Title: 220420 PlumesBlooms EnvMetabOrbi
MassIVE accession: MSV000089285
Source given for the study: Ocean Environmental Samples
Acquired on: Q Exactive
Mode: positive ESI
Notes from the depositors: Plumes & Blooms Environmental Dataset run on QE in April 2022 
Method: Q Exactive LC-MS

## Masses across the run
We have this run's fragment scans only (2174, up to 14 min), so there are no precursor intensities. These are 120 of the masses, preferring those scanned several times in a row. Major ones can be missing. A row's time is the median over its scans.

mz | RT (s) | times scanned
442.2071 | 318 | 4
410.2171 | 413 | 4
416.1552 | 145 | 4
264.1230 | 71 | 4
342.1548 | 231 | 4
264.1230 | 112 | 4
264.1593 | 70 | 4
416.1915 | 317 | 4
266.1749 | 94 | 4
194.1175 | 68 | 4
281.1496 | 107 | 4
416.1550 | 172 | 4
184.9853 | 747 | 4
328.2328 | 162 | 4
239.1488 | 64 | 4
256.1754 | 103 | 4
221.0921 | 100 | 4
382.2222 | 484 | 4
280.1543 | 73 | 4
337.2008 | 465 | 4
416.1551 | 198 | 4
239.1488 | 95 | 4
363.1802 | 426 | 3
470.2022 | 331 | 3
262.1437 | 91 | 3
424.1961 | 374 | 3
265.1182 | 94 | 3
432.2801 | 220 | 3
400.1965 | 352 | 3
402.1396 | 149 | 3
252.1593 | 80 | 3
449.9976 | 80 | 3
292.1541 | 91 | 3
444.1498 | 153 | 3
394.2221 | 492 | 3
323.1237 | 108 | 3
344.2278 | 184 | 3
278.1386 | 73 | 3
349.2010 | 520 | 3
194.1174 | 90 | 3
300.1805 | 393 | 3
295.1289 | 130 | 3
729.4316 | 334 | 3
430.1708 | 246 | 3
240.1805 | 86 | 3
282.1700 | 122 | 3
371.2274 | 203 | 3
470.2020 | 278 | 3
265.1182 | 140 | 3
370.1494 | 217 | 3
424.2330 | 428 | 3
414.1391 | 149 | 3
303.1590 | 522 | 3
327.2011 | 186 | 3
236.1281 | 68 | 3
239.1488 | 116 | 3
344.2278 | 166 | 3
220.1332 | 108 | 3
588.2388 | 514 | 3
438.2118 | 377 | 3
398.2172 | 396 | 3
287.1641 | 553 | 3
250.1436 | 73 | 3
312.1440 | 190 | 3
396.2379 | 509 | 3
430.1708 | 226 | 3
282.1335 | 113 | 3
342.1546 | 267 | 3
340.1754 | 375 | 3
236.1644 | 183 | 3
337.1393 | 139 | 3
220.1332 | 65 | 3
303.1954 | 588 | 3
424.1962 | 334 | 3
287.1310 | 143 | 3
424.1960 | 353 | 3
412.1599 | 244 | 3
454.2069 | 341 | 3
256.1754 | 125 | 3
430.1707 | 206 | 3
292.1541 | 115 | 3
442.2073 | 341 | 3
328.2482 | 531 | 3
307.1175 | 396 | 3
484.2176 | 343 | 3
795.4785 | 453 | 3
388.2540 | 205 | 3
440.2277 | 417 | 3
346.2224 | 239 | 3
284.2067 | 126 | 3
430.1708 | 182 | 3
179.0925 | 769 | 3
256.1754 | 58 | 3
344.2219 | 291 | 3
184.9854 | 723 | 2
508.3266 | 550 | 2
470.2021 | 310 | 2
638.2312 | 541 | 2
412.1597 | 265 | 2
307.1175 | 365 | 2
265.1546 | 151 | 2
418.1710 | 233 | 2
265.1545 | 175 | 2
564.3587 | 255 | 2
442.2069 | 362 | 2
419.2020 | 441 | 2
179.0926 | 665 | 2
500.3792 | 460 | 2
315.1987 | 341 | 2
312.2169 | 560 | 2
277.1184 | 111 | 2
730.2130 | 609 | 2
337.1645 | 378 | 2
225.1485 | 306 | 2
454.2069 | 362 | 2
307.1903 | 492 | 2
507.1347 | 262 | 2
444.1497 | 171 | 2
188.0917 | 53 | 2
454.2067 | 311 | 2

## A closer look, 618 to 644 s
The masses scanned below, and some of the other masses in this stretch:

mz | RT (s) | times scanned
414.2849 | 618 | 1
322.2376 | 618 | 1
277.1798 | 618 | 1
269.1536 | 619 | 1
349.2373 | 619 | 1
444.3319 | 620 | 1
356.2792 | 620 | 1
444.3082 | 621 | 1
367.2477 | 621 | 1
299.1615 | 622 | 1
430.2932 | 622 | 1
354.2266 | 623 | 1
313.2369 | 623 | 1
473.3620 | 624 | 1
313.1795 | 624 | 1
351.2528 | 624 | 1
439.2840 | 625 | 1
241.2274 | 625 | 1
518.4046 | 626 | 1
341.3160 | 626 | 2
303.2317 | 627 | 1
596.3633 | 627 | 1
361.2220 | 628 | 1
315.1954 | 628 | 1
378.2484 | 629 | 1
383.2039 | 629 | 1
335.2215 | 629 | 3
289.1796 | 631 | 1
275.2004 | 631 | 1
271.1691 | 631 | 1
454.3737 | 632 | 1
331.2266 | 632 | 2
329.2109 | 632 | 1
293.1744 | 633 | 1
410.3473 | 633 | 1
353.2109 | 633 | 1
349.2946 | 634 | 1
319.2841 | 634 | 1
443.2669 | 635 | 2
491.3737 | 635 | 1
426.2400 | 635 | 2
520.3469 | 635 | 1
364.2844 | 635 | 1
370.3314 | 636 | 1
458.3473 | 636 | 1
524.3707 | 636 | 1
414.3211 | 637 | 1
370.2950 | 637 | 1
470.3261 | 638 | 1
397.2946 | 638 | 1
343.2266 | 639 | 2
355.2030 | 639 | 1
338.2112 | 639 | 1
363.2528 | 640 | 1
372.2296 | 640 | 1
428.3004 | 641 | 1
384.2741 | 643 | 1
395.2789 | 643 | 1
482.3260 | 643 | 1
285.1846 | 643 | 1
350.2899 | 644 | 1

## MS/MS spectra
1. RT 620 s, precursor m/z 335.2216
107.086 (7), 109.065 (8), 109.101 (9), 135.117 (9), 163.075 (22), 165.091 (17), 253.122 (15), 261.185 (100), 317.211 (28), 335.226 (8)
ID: Ion formula C20H31O4+; adduct and structure open. (p = 1.00).
Assigned peaks:
- 107.086 = C8H11+
- 109.065 = C7H9O+
- 109.101 = C8H13+
- 135.117 = C10H15+
- 163.075 = C10H11O2+
- 165.091 = C10H13O2+
- 261.185 = C17H25O2+ loss of C3H6O2
- 317.211 = C20H29O3+ loss of H2O

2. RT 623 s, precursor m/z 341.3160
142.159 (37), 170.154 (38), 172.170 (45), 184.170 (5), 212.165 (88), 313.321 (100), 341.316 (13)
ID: Likely formula C20H40N2O2 ([M+H]+, ion C20H41N2O2+). (p = 0.99).
Assigned peaks:
- 142.159 = C9H20N+
- 170.154 = C10H20NO+
- 172.170 = C10H22NO+
- 184.170 = C11H22NO+
- 212.165 = C12H22NO2+
- 313.321 = C19H41N2O+ loss of CO
- 341.316 = C20H41N2O2+ (precursor)

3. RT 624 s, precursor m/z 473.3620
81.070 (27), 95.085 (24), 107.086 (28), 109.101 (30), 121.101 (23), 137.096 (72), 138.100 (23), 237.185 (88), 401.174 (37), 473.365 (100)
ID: Ion formula C30H49O4+; adduct and structure open. (p = 1.00).
Assigned peaks:
- 81.070 = C6H9+
- 95.085 = C7H11+
- 107.086 = C8H11+
- 109.101 = C8H13+
- 121.101 = C9H13+
- 137.096 = C9H13O+
- 237.185 = C15H25O2+
- 473.365 = C30H49O4+ (precursor)

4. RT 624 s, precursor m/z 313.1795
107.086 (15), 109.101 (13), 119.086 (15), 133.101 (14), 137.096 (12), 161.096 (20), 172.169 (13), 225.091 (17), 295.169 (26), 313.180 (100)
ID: Ion formula C20H25O3+; adduct and structure open. (p = 0.99).
Assigned peaks:
- 107.086 = C8H11+
- 109.101 = C8H13+
- 119.086 = C9H11+
- 137.096 = C9H13O+
- 161.096 = C11H13O+
- 225.091 = C15H13O2+ loss of C5H12O
- 295.169 = C20H23O2+ loss of H2O
- 313.180 = C20H25O3+ (precursor)

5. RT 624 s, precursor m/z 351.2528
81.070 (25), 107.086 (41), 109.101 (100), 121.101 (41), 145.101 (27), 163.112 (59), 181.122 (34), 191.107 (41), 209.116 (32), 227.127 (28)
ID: Ion formula C21H35O4+; adduct and structure open. (p = 1.00).
Assigned peaks:
- 81.070 = C6H9+
- 107.086 = C8H11+
- 109.101 = C8H13+
- 121.101 = C9H13+
- 163.112 = C11H15O+
- 181.122 = C11H17O2+
- 191.107 = C12H15O2+
- 227.127 = C12H19O4+

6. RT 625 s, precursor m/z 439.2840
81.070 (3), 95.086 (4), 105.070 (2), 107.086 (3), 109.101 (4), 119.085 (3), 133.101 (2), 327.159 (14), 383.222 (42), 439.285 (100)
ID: Likely formula C28H38O4 ([M+H]+, ion C28H39O4+). (p = 0.84).
Assigned peaks:
- 81.070 = C6H9+
- 95.086 = C7H11+
- 105.070 = C8H9+
- 107.086 = C8H11+
- 109.101 = C8H13+
- 119.085 = C9H11+
- 327.159 = C20H23O4+
- 383.222 = C24H31O4+ loss of C4H8
- 439.285 = C28H39O4+ (precursor)

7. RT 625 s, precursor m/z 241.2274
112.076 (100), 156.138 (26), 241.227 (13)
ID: Ion formula C14H29N2O+; adduct and structure open. (p = 0.99).
Assigned peaks:
- 112.076 = C6H10NO+
- 156.138 = C9H18NO+ loss of C5H11N
- 241.227 = C14H29N2O+ (precursor)
Possible structures for C14H28N2O [M+H]+ (probability):
- N,N-dibutylpiperidine-1-carboxamide, CCCCN(CCCC)C(=O)N1CCCCC1 0.30
- none of these 0.70

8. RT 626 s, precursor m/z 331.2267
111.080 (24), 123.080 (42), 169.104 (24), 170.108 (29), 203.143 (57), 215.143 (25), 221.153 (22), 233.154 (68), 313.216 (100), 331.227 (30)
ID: Ion formula C21H31O3+; adduct and structure open. (p = 1.00).
Assigned peaks:
- 111.080 = C7H11O+
- 123.080 = C8H11O+
- 203.143 = C14H19O+
- 215.143 = C15H19O+
- 221.153 = C14H21O2+
- 233.154 = C15H21O2+ loss of C6H10O
- 313.216 = C21H29O2+ loss of H2O
- 331.227 = C21H31O3+ (precursor)

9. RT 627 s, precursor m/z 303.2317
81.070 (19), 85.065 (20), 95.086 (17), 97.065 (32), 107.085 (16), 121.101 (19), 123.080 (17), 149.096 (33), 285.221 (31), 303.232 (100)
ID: Ion formula C20H31O2+; adduct and structure open. (p = 1.00).
Assigned peaks:
- 81.070 = C6H9+
- 85.065 = C5H9O+
- 95.086 = C7H11+
- 97.065 = C6H9O+
- 107.085 = C8H11+
- 121.101 = C9H13+
- 123.080 = C8H11O+
- 149.096 = C10H13O+
- 285.221 = C20H29O+ loss of H2O
- 303.232 = C20H31O2+ (precursor)

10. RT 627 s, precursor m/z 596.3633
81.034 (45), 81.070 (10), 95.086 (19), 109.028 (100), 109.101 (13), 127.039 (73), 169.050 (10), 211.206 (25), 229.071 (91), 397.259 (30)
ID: Likely formula C28H50O12 ([M+NH4]+, ion C28H54NO12+). (p = 0.99).
Assigned peaks:
- 81.034 = C5H5O+
- 81.070 = C6H9+
- 95.086 = C7H11+
- 109.028 = C6H5O2+
- 109.101 = C8H13+
- 127.039 = C6H7O3+
- 169.050 = C8H9O4+
- 211.206 = C14H27O+
- 229.071 = C10H13O6+
Possible structures for C28H50O12 [M+NH4]+ (probability):
- Ustilipid F3, CCCCCCCCCCCCCC(=O)OC1C(OC(C)=O)C(CO)OC(OCC(O)C(O)CO)C1OC(C)=O 0.07
- CCCCCCCCCCCCCC(=O)OC1C(O)C(COC(C)=O)OC(OCC(O)C(O)CO)C1OC(C)=O (in silico) 0.03
- none of these 0.90

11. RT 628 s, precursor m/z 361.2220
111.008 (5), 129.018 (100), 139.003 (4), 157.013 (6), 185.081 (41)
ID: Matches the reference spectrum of Tributyl citrate. Formula C18H32O7, ion [M+H]+, structure CCCCOC(=O)CC(O)(CC(=O)OCCCC)C(=O)OCCCC. Belongs to Organic acids and derivatives / Carboxylic acids and derivatives.
Assigned peaks:
- 111.008 = C5H3O3+
- 129.018 = C5H5O4+
- 157.013 = C6H5O5+
- 185.081 = C9H13O4+

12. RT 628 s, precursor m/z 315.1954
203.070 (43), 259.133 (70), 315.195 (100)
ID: Ion formula C20H27O3+; adduct and structure open. Possibly formed in the source. (p = 1.00).
Assigned peaks:
- 203.070 = C12H11O3+
- 259.133 = C16H19O3+ loss of C4H8
- 315.195 = C20H27O3+ (precursor)

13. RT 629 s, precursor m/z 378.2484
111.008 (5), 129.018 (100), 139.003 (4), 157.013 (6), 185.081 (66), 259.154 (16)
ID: Appears at about the same time as scan 11, and together they fit one molecule, C18H32O7, as [M+H]+ there and [M+NH4]+ here. Level 2: Tributyl citrate | C18H32O7 | [M+NH4]+ | CCCCOC(=O)CC(O)(CC(=O)OCCCC)C(=O)OCCCC.
Assigned peaks:
- 111.008 = C5H3O3+
- 129.018 = C5H5O4+
- 157.013 = C6H5O5+
- 185.081 = C9H13O4+
- 259.154 = C13H23O5+

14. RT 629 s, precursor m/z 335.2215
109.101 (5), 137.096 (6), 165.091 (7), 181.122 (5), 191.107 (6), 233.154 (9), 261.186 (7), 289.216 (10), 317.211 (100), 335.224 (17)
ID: Likely formula C20H30O4 ([M+H]+, ion C20H31O4+). (p = 0.84).
Assigned peaks:
- 109.101 = C8H13+
- 137.096 = C9H13O+
- 165.091 = C10H13O2+
- 181.122 = C11H17O2+
- 191.107 = C12H15O2+
- 233.154 = C15H21O2+
- 289.216 = C19H29O2+ loss of CH2O2
- 317.211 = C20H29O3+ loss of H2O
- 335.224 = C20H31O4+ (precursor)

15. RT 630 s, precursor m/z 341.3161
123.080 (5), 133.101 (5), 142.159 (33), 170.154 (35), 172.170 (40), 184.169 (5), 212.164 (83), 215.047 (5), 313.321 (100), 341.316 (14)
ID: Likely formula C20H40N2O2 ([M+H]+, ion C20H41N2O2+). (p = 0.96).
Assigned peaks:
- 123.080 = C8H11O+
- 142.159 = C9H20N+
- 170.154 = C10H20NO+
- 172.170 = C10H22NO+
- 184.169 = C11H22NO+
- 212.164 = C12H22NO2+
- 313.321 = C19H41N2O+ loss of CO
- 341.316 = C20H41N2O2+ (precursor)

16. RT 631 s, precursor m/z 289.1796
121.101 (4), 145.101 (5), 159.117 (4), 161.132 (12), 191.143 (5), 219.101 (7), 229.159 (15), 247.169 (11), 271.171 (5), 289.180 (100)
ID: Ion formula C18H25O3+; adduct and structure open. (p = 1.00).
Assigned peaks:
- 121.101 = C9H13+
- 159.117 = C12H15+
- 161.132 = C12H17+
- 191.143 = C13H19O+ loss of C5H6O2
- 219.101 = C13H15O3+ loss of C5H10
- 229.159 = C16H21O+ loss of C2H4O2
- 247.169 = C16H23O2+ loss of C2H2O
- 289.180 = C18H25O3+ (precursor)

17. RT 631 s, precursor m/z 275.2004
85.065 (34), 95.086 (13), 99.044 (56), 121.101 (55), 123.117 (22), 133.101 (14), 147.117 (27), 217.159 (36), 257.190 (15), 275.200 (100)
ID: Ion formula C18H27O2+; adduct and structure open. (p = 1.00).
Assigned peaks:
- 85.065 = C5H9O+
- 95.086 = C7H11+
- 99.044 = C5H7O2+
- 121.101 = C9H13+
- 123.117 = C9H15+
- 147.117 = C11H15+
- 217.159 = C15H21O+ loss of C3H6O
- 257.190 = C18H25O+ loss of H2O
- 275.200 = C18H27O2+ (precursor)

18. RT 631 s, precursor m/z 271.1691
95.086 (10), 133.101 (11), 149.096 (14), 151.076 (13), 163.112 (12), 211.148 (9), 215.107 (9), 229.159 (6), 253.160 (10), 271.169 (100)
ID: Ion formula C18H23O2+; adduct and structure open. (p = 1.00).
Assigned peaks:
- 95.086 = C7H11+
- 149.096 = C10H13O+
- 151.076 = C9H11O2+
- 163.112 = C11H15O+
- 211.148 = C16H19+ loss of C2H4O2
- 215.107 = C14H15O2+ loss of C4H8
- 229.159 = C16H21O+ loss of C2H2O
- 271.169 = C18H23O2+ (precursor)

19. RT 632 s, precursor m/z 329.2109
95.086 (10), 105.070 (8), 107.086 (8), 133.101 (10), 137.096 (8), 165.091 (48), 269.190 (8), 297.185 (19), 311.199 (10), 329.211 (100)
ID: Ion formula C21H29O3+; adduct and structure open. (p = 1.00).
Assigned peaks:
- 95.086 = C7H11+
- 105.070 = C8H9+
- 107.086 = C8H11+
- 137.096 = C9H13O+
- 165.091 = C10H13O2+
- 269.190 = C19H25O+ loss of C2H4O2
- 297.185 = C20H25O2+ loss of CH4O
- 329.211 = C21H29O3+ (precursor)

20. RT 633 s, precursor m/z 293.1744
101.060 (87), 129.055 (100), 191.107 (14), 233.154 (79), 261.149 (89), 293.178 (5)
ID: Likely formula C17H24O4 ([M+H]+, ion C17H25O4+). (p = 1.00).
Assigned peaks:
- 101.060 = C5H9O2+
- 129.055 = C6H9O3+
- 191.107 = C12H15O2+
- 233.154 = C15H21O2+ loss of C2H4O2
- 261.149 = C16H21O3+ loss of CH4O
- 293.178 = C17H25O4+ (precursor)
Possible structures for C17H24O4 [M+H]+ (probability):
- COC(=O)CCCC(=O)c1cc(C(C)C)c(OC)cc1C 0.11
- methyl 5-(4-ethoxy-2,3,6-trimethylphenyl)-5-oxopentanoate, CCOc1cc(C)c(C(=O)CCCC(=O)OC)c(C)c1C 0.06
- none of these 0.83

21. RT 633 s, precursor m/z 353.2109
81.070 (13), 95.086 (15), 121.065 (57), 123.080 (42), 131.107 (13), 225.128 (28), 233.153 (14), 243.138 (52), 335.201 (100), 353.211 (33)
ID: Ion formula C23H29O3+; adduct and structure open. (p = 0.99).
Assigned peaks:
- 81.070 = C6H9+
- 95.086 = C7H11+
- 121.065 = C8H9O+
- 123.080 = C8H11O+
- 131.107 = C7H15O2+
- 225.128 = C16H17O+
- 233.153 = C15H21O2+
- 243.138 = C16H19O2+
- 335.201 = C23H27O2+ loss of H2O
- 353.211 = C23H29O3+ (precursor)

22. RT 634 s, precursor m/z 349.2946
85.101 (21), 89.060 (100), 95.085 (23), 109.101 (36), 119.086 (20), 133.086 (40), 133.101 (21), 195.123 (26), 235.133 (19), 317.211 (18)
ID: Likely formula C19H40O5 ([M+H]+, ion C19H41O5+). (p = 0.95). Likely class: Organooxygen compounds.
Assigned peaks:
- 85.101 = C6H13+
- 95.085 = C7H11+
- 109.101 = C8H13+
- 119.086 = C9H11+
- 195.123 = C8H19O5+
Possible structures for C19H40O5 [M+H]+ (probability):
- 2-[2-[2-(2-undecoxyethoxy)ethoxy]ethoxy]ethanol, CCCCCCCCCCCOCCOCCOCCOCCO 0.11
- none of these 0.89

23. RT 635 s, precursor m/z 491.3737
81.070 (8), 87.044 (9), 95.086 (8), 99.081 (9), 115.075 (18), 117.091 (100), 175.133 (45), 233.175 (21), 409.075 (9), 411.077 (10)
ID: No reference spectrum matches. Tentative formulas, best first: C30H51O5+ 0.56. Assuming C30H51O5+: assigned ions: 233.175 C12H25O4+, 175.133 C9H19O3+, 117.091 C6H13O2+, 115.075 C6H11O2+, 99.081 C6H11O+, 95.086 C7H11+, 87.044 C4H7O2+, 81.070 C6H9+.

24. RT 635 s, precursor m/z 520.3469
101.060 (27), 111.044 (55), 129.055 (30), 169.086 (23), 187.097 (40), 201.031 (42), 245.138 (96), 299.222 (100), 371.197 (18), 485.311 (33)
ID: Likely formula C26H46O9 ([M+NH4]+, ion C26H50NO9+). (p = 0.97).
Assigned peaks:
- 101.060 = C5H9O2+
- 111.044 = C6H7O2+
- 129.055 = C6H9O3+
- 169.086 = C9H13O3+
- 187.097 = C9H15O4+
- 245.138 = C12H21O5+
- 299.222 = C17H31O4+
- 485.311 = C26H45O8+ loss of H2O + NH3

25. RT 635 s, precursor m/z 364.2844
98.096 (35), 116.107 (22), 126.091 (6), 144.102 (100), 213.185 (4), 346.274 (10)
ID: Ion formula C22H38NO3+; adduct and structure open. (p = 0.99).
Assigned peaks:
- 98.096 = C6H12N+
- 116.107 = C6H14NO+
- 126.091 = C7H12NO+
- 144.102 = C7H14NO2+
- 213.185 = C13H25O2+
- 346.274 = C22H36NO2+ loss of H2O

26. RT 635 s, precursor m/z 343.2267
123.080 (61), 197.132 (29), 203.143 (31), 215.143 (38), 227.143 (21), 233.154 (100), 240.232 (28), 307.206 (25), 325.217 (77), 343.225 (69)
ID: Ion formula C22H31O3+; adduct and structure open. (p = 1.00).
Assigned peaks:
- 123.080 = C8H11O+
- 197.132 = C15H17+
- 203.143 = C14H19O+
- 215.143 = C15H19O+
- 227.143 = C16H19O+
- 233.154 = C15H21O2+
- 307.206 = C22H27O+ loss of 2 H2O
- 325.217 = C22H29O2+ loss of H2O
- 343.225 = C22H31O3+ (precursor)

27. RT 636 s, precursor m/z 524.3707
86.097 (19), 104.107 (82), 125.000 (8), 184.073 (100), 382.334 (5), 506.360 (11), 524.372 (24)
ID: Lipid: LPC 18:0 (C26H54NO7P, [M+H]+). Branching and the place of the chain on the backbone are not determined.
Assigned peaks:
- 86.097 = C5H12N+
- 104.107 = C5H14NO+
- 125.000 = C2H6O4P+
- 184.073 = C5H15NO4P+
- 506.360 = C26H53NO6P+ loss of H2O
- 524.372 = C26H55NO7P+ (precursor)

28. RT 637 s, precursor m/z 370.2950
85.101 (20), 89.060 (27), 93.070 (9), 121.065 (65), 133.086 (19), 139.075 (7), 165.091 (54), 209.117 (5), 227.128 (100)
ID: Likely formula C21H36O4 ([M+NH4]+, ion C21H40NO4+). (p = 0.99). Likely class: Phenol ethers.
Assigned peaks:
- 85.101 = C6H13+
- 93.070 = C7H9+
- 121.065 = C8H9O+
- 139.075 = C8H11O2+
- 165.091 = C10H13O2+
- 227.128 = C12H19O4+
Possible structures for C21H36O4 [M+NH4]+ (probability):
- CCCCCCC(C)(C)c1ccc(OCCOCCOCCO)cc1 0.29
- none of these 0.71

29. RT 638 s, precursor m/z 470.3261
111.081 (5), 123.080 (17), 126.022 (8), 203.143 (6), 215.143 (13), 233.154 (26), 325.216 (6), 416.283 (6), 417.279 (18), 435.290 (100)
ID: Likely formula C29H40O4 ([M+NH4]+, ion C29H44NO4+). (p = 0.99).
Assigned peaks:
- 111.081 = C7H11O+
- 123.080 = C8H11O+
- 203.143 = C14H19O+
- 215.143 = C15H19O+
- 233.154 = C15H21O2+
- 325.216 = C22H29O2+
- 417.279 = C29H37O2+ loss of 2 H2O + NH3
- 435.290 = C29H39O3+ loss of H2O + NH3

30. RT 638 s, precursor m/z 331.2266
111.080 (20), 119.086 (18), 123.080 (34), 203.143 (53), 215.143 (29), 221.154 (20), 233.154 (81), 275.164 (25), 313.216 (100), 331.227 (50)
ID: Likely formula C21H30O3 ([M+H]+, ion C21H31O3+). (p = 0.71).
Assigned peaks:
- 111.080 = C7H11O+
- 119.086 = C9H11+
- 123.080 = C8H11O+
- 203.143 = C14H19O+
- 215.143 = C15H19O+
- 221.154 = C14H21O2+
- 233.154 = C15H21O2+ loss of C6H10O
- 275.164 = C17H23O3+ loss of C4H8
- 313.216 = C21H29O2+ loss of H2O
- 331.227 = C21H31O3+ (precursor)

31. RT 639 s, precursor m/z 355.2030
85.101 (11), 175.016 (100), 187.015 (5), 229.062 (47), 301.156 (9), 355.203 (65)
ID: Likely formula C19H31O4P ([M+H]+, ion C19H32O4P+). (p = 0.92). Likely class: Organic phosphoric acids and derivatives.
Assigned peaks:
- 85.101 = C6H13+
- 175.016 = C6H8O4P+
- 187.015 = C7H8O4P+
- 229.062 = C10H14O4P+
- 301.156 = C15H26O4P+ loss of C4H6
- 355.203 = C19H32O4P+ (precursor)

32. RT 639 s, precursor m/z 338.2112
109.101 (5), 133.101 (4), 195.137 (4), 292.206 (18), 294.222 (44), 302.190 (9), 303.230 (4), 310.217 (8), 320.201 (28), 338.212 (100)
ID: Ion formula C22H28NO2+; adduct and structure open. (p = 1.00).
Assigned peaks:
- 109.101 = C8H13+
- 195.137 = C12H19O2+
- 292.206 = C21H26N+ loss of CH2O2
- 294.222 = C21H28N+ loss of CO2
- 302.190 = C22H24N+ loss of 2 H2O
- 310.217 = C21H28NO+ loss of CO
- 320.201 = C22H26NO+ loss of H2O
- 338.212 = C22H28NO2+ (precursor)

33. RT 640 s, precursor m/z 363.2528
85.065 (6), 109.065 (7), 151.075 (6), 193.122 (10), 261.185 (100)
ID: Ion formula C22H35O4+; adduct and structure open. (p = 1.00).
Assigned peaks:
- 85.065 = C5H9O+
- 109.065 = C7H9O+
- 151.075 = C9H11O2+
- 193.122 = C12H17O2+
- 261.185 = C17H25O2+

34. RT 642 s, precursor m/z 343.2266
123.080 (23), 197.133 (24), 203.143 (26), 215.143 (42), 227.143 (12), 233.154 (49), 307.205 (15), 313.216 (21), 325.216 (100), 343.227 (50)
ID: Ion formula C22H31O3+; adduct and structure open. (p = 1.00).
Assigned peaks:
- 123.080 = C8H11O+
- 197.133 = C15H17+
- 203.143 = C14H19O+
- 215.143 = C15H19O+
- 227.143 = C16H19O+
- 233.154 = C15H21O2+
- 307.205 = C22H27O+ loss of 2 H2O
- 313.216 = C21H29O2+ loss of CH2O
- 325.216 = C22H29O2+ loss of H2O
- 343.227 = C22H31O3+ (precursor)

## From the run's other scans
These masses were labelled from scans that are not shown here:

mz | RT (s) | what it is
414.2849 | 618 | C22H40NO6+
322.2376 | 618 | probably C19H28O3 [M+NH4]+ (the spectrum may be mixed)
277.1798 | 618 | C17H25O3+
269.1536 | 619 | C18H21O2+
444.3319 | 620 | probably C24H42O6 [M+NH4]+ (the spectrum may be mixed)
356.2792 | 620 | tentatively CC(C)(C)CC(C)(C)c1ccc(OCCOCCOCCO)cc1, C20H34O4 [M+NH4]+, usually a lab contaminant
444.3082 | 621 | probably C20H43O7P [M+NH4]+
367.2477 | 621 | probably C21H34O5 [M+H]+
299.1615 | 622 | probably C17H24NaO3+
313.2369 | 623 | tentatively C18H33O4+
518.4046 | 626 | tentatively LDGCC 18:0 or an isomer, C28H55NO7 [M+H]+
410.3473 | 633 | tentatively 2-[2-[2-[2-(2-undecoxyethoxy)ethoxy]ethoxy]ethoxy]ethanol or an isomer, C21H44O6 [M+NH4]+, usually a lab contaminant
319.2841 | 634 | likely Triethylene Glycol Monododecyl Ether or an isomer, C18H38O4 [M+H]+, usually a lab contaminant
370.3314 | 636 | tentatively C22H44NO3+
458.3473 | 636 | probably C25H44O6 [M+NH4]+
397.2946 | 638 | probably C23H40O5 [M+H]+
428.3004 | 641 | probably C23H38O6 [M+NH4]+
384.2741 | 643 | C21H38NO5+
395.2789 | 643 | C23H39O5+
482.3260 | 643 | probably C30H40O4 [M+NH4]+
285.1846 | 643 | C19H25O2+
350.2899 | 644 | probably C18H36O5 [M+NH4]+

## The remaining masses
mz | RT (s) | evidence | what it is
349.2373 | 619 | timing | probably [M+H-H2O]+ of the molecule that gives 367.2477 (C21H34O5)
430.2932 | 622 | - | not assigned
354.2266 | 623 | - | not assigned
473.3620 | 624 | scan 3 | C30H49O4+
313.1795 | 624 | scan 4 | C20H25O3+
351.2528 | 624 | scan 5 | C21H35O4+
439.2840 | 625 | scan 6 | probably C28H38O4 [M+H]+
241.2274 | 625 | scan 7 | C14H29N2O+
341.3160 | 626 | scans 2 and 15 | probably C20H40N2O2 [M+H]+
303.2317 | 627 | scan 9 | C20H31O2+
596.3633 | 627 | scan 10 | probably C28H50O12 [M+NH4]+
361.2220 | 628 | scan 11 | putatively Tributyl citrate, C18H32O7 [M+H]+, usually a lab contaminant
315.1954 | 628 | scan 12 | C20H27O3+
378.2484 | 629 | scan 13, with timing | probably [M+NH4]+ of the molecule that gives 361.2220 (putatively Tributyl citrate), usually a lab contaminant
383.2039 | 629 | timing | probably [M+Na]+ of the molecule that gives 361.2220 (putatively Tributyl citrate), usually a lab contaminant
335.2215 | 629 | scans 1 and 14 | probably C20H30O4 [M+H]+
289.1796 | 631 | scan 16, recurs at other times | C18H25O3+ (perhaps background, or a peak's tail)
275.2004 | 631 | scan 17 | C18H27O2+
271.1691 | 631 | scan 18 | C18H23O2+
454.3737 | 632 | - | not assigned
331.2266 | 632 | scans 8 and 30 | probably C21H30O3 [M+H]+
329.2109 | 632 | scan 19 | C21H29O3+
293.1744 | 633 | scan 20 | probably C17H24O4 [M+H]+
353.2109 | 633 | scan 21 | C23H29O3+
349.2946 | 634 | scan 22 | probably C19H40O5 [M+H]+
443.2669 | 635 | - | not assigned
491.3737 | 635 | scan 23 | not assigned
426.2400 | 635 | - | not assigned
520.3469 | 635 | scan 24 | probably C26H46O9 [M+NH4]+
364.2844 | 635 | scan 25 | C22H38NO3+
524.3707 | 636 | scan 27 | LPC 18:0, C26H54NO7P [M+H]+
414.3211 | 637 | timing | probably [M+NH4]+ of the molecule that gives 397.2946 (C23H40O5)
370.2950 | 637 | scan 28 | probably C21H36O4 [M+NH4]+
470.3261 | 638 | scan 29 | probably C29H40O4 [M+NH4]+
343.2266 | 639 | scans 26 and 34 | C22H31O3+
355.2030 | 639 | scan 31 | probably C19H31O4P [M+H]+
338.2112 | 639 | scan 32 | C22H28NO2+
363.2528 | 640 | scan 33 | C22H35O4+
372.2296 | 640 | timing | probably [M+NH4]+ of the molecule that gives 355.2030 (C19H31O4P)

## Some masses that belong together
- At 621 s, 2 masses probably come from one molecule, C21H34O5: 367.2477 [M+H]+ and 349.2373 [M+H-H2O]+.
- At 628 s, 3 masses probably come from one molecule, putatively Tributyl citrate (C18H32O7), usually a lab contaminant: 361.2220 [M+H]+, 383.2039 [M+Na]+ and 378.2484 [M+NH4]+.
- At 638 s, 2 masses probably come from one molecule, C23H40O5: 397.2946 [M+H]+ and 414.3211 [M+NH4]+.
- At 639 s, 2 masses probably come from one molecule, C19H31O4P: 355.2030 [M+H]+ and 372.2296 [M+NH4]+.